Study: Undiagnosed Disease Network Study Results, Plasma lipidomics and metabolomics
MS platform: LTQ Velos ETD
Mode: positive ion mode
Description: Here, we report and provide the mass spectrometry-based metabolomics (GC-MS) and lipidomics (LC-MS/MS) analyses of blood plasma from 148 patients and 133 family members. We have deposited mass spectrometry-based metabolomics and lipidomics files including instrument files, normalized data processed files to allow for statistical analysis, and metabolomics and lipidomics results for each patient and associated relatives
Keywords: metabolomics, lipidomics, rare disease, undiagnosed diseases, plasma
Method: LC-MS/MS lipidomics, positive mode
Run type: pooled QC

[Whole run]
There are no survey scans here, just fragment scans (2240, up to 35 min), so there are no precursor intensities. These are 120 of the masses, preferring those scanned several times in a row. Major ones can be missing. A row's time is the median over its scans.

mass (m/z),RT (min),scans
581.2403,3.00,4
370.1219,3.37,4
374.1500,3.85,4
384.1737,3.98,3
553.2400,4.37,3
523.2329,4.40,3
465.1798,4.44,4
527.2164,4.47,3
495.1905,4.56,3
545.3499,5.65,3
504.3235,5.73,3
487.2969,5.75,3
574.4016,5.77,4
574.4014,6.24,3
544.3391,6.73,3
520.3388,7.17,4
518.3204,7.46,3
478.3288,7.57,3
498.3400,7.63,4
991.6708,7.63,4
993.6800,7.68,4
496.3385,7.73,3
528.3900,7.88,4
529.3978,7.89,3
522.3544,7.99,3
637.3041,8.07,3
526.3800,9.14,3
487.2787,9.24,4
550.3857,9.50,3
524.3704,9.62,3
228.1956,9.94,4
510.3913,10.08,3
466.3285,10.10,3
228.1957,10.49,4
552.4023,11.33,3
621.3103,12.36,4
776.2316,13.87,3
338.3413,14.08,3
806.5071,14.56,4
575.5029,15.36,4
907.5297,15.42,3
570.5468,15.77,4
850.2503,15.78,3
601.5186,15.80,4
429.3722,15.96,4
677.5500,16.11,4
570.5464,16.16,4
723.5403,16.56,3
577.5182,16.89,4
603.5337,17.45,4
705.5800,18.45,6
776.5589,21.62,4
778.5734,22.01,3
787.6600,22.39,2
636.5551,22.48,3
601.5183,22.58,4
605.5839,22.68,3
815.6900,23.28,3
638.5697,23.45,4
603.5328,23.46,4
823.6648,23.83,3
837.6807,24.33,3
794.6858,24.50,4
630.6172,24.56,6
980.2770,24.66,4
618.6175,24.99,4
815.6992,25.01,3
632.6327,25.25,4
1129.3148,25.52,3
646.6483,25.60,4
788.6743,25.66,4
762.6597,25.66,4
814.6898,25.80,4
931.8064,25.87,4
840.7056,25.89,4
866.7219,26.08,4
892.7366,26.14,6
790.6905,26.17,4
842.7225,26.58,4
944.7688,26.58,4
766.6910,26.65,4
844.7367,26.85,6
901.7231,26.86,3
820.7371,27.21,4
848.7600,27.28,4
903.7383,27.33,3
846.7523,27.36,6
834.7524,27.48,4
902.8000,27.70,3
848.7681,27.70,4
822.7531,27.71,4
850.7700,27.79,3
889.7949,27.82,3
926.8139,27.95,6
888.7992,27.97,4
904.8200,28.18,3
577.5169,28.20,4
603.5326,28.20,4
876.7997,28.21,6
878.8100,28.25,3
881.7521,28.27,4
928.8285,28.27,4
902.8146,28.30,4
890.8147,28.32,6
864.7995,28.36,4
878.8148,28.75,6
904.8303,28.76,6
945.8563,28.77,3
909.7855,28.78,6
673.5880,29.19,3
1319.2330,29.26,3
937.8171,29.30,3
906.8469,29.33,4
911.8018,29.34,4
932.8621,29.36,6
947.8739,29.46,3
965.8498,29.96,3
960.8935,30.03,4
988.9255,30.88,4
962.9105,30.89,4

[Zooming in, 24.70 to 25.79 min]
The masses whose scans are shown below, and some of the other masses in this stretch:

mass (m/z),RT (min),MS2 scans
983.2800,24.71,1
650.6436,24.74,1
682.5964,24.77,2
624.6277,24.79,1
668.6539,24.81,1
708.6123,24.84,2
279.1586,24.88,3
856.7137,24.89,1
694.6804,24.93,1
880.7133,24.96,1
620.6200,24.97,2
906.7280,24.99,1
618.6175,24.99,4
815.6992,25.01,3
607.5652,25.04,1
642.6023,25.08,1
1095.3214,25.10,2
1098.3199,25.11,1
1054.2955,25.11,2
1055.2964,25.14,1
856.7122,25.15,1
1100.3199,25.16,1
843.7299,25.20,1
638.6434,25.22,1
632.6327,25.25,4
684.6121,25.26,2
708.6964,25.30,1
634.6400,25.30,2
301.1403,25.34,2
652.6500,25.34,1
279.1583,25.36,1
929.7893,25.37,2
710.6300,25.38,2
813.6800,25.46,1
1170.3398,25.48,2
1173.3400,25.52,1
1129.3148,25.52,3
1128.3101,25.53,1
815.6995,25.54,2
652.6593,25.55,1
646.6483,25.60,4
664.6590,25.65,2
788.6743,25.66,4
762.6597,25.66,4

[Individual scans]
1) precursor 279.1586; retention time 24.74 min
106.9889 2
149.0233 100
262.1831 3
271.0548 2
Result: Ion C16H23O4+, likely [M+H]+ of C16H22O4; structure open. Class: Benzene and substituted derivatives.
Annotated peaks:
149.0233: C8H5O3+ loss of C8H18O
Possible structures for C16H22O4 [M+H]+ (probability):
Diisobutyl phthalate, CC(C)COC(=O)c1ccccc1C(=O)OCC(C)C, p=0.29
Octyl hydrogen phthalate, CCCCCCCCOC(=O)c1ccccc1C(=O)O, p=0.07
Dibutyl phthalate, CCCCOC(=O)c1ccccc1C(=O)OCCCC, p=0.07
something else, p=0.57

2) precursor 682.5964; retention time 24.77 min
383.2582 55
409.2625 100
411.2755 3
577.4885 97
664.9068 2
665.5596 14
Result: The ion is C41H80NO6+. This scan alone may not settle the call. Much of the strong signal is not assigned to this ion.

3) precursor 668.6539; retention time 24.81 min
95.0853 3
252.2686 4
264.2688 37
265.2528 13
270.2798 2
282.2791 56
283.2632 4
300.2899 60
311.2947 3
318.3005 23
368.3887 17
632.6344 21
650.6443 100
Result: Likely the lipid Cer 42:0;O3 (C42H85NO4, [M+H]+).
Annotated peaks:
650.6443: C42H84NO3+ loss of H2O
632.6344: C42H82NO2+ loss of 2 H2O
368.3887: C24H50NO+
318.3005: C18H40NO3+
300.2899: C18H38NO2+
282.2791: C18H36NO+
265.2528: C18H33O+
264.2688: C18H34N+
252.2686: C17H34N+

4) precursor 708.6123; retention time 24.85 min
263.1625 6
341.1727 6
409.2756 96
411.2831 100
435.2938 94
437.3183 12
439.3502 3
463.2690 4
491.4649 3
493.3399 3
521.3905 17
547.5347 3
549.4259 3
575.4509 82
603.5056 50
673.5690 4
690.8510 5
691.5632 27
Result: The ion is C43H82NO6+. This scan alone may not settle the call. Much of the strong signal is not assigned to this ion.

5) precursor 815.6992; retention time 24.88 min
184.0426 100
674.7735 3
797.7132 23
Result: Best ion formula, uncertain: C47H96N2O6P+.

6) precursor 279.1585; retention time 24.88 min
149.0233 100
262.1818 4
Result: Ion C16H23O4+, likely [M+H]+ of C16H22O4; structure open. Class: Benzene and substituted derivatives.
Annotated peaks:
149.0233: C8H5O3+ loss of C8H18O
Possible structures for C16H22O4 [M+H]+ (probability):
Diisobutyl phthalate, CC(C)COC(=O)c1ccccc1C(=O)OCC(C)C, p=0.29
Dibutyl phthalate, CCCCOC(=O)c1ccccc1C(=O)OCCCC, p=0.07
Octyl hydrogen phthalate, CCCCCCCCOC(=O)c1ccccc1C(=O)O, p=0.05
MEHP, CCCCC(CC)COC(=O)c1ccccc1C(=O)O, p=0.05
something else, p=0.54

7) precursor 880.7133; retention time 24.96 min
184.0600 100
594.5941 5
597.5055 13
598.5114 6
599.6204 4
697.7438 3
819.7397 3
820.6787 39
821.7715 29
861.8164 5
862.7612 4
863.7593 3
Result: Tentatively the lipid PC O-44:4 (C52H98NO7P, [M+H]+). This scan alone may not settle the call.
Annotated peaks:
184.0600: C8H10NO4+

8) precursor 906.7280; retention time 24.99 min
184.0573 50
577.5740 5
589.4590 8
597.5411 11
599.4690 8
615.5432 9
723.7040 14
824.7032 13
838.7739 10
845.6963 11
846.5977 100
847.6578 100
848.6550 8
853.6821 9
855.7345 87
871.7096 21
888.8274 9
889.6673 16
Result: Best ion formula, uncertain: C54H101NO7P+. This scan alone may not settle the call.

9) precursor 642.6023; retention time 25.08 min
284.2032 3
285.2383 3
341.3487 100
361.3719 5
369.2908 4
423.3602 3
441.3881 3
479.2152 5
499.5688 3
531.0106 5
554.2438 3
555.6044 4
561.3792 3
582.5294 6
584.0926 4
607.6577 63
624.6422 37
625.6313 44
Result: Best ion formula, uncertain: C39H80NO5+. Much of the strong signal is not assigned to this ion.

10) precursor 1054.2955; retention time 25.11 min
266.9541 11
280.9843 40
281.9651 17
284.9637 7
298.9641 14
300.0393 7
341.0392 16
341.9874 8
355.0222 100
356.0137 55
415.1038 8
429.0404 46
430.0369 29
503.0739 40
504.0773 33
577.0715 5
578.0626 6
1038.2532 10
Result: Likely siloxane background ion. This scan alone may not settle the call.

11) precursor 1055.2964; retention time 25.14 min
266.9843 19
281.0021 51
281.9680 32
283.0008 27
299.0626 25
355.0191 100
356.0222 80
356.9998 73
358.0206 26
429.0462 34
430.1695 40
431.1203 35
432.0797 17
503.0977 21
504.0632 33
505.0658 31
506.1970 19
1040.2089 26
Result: Likely siloxane background ion. This scan alone may not settle the call.

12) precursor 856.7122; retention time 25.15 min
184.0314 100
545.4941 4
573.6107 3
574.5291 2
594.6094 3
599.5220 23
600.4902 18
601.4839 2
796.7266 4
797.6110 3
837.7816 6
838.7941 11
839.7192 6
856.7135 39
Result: Tentatively the lipid PC O-42:2 (C50H98NO7P, [M+H]+). This scan alone may not settle the call.
Annotated peaks:
856.7135: C50H99NO7P+ (precursor)
545.4941: C36H65O3+

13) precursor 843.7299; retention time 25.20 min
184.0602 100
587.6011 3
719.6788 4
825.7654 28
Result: Best ion formula, uncertain: C49H100N2O6P+. This scan alone may not settle the call.

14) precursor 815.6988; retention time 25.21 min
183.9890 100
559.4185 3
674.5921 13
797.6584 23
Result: Best ion formula, uncertain: C47H96N2O6P+. This scan alone may not settle the call.

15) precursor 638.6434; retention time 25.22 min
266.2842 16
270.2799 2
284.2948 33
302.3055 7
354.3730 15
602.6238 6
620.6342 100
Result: Likely the lipid Cer 41:0;O2 (C41H83NO3, [M+H]+).
Annotated peaks:
620.6342: C41H82NO2+ loss of H2O
602.6238: C41H80NO+ loss of 2 H2O
354.3730: C23H48NO+
302.3055: C18H40NO2+
284.2948: C18H38NO+
266.2842: C18H36N+

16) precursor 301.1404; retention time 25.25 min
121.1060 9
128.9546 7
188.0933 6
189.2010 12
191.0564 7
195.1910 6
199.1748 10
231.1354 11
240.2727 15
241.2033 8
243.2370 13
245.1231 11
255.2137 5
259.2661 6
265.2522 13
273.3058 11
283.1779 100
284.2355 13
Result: The ion is C16H22NaO4+. Another ion of the same compound would help confirm this.

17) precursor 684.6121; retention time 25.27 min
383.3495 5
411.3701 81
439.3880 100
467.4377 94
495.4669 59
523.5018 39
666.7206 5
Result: The ion is C41H82NO6+. This scan alone may not settle the call.

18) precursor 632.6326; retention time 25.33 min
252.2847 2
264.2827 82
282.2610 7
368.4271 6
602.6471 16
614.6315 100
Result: The ion is C42H82NO2+. This scan alone may not settle the call.

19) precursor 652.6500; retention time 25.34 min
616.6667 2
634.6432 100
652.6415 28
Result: Likely inorganic or metal-containing ion.

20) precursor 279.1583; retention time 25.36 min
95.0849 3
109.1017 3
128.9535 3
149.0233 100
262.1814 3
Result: Ion C16H23O4+, likely [M+H]+ of C16H22O4; structure open. Class: Benzene and substituted derivatives.
Annotated peaks:
149.0233: C8H5O3+ loss of C8H18O

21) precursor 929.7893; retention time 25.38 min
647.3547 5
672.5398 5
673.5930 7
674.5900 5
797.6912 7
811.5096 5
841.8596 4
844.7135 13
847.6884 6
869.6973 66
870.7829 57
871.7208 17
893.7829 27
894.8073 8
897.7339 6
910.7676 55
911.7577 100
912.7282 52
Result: Best ion formula, uncertain: C57H105N2O7+. Another ion of the same compound would help confirm this.

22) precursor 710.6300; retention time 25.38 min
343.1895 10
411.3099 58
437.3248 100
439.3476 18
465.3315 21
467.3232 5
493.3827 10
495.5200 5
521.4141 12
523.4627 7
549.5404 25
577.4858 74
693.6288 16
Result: Best ion formula, uncertain: C43H84NO6+. This scan alone may not settle the call. Much of the strong signal is not assigned to this ion.

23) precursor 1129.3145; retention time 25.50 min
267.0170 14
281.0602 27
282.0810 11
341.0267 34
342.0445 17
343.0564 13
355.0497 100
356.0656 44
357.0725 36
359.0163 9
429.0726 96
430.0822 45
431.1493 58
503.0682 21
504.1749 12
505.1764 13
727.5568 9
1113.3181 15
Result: Likely siloxane background ion. This scan alone may not settle the call.

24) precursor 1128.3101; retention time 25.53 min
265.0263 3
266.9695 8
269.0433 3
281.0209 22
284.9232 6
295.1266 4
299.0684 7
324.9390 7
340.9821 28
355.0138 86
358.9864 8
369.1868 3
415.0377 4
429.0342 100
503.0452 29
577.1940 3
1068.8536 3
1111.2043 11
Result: Likely siloxane background ion. This scan alone may not settle the call.

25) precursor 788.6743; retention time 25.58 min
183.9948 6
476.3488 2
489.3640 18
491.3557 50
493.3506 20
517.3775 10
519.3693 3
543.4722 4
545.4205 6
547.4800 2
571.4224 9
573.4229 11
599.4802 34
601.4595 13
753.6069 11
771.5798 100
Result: Best ion formula, uncertain: C49H90NO6+. Much of the strong signal is not assigned to this ion.

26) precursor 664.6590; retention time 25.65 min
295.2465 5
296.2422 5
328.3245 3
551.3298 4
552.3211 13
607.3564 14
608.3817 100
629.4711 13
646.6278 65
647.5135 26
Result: Best ion formula, uncertain: C43H86NO3+. This scan alone may not settle the call. Much of the strong signal is not assigned to this ion.

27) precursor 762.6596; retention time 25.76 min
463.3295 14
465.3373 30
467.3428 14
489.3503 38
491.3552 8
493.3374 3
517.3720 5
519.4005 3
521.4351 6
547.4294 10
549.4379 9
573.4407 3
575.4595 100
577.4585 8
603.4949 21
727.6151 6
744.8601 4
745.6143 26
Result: Best ion formula, uncertain: C47H88NO6+.

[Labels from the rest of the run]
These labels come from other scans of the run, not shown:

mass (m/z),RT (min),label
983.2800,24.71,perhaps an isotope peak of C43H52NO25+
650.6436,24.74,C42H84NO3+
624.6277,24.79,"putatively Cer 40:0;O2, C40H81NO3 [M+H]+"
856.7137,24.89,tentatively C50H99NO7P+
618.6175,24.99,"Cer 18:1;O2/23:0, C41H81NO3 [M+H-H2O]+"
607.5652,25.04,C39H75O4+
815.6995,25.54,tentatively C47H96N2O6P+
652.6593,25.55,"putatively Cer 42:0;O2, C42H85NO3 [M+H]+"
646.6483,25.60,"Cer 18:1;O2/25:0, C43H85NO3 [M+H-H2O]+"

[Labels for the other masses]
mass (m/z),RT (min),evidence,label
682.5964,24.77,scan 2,probably C41H80NO6+ (the spectrum may be mixed)
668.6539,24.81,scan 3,"likely Cer 42:0;O3, C42H85NO4 [M+H]+"
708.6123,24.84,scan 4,probably C43H82NO6+ (the spectrum may be mixed)
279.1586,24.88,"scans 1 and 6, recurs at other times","probably C16H22O4 [M+H]+ (perhaps background, or a peak's tail)"
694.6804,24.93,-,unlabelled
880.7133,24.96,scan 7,"tentatively PC O-44:4, C52H98NO7P [M+H]+"
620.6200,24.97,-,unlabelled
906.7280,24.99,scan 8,tentatively C54H101NO7P+
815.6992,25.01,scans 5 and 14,tentatively C47H96N2O6P+
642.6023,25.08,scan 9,tentatively C39H80NO5+ (the spectrum may be mixed)
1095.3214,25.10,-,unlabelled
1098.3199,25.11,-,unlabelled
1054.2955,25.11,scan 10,probably a siloxane background ion
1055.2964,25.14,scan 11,probably a siloxane background ion
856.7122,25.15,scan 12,"tentatively PC O-42:2, C50H98NO7P [M+H]+"
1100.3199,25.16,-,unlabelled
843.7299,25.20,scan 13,tentatively C49H100N2O6P+
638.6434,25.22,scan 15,"likely Cer 41:0;O2, C41H83NO3 [M+H]+"
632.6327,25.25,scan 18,probably C42H82NO2+
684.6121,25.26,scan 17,probably C41H82NO6+
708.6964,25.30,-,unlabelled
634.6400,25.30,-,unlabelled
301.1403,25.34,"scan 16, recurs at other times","probably C16H22NaO4+ (perhaps background, or a peak's tail)"
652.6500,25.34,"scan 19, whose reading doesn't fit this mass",unlabelled
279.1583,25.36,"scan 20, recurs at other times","probably C16H22O4 [M+H]+ (perhaps background, or a peak's tail)"
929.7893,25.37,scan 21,tentatively C57H105N2O7+
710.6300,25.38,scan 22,tentatively C43H84NO6+ (the spectrum may be mixed)
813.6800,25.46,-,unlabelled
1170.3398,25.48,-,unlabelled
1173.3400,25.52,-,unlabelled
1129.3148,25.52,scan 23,probably a siloxane background ion
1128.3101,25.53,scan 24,probably a siloxane background ion
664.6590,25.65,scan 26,tentatively C43H86NO3+ (the spectrum may be mixed)
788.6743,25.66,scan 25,tentatively C49H90NO6+ (the spectrum may be mixed)
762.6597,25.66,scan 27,tentatively C47H88NO6+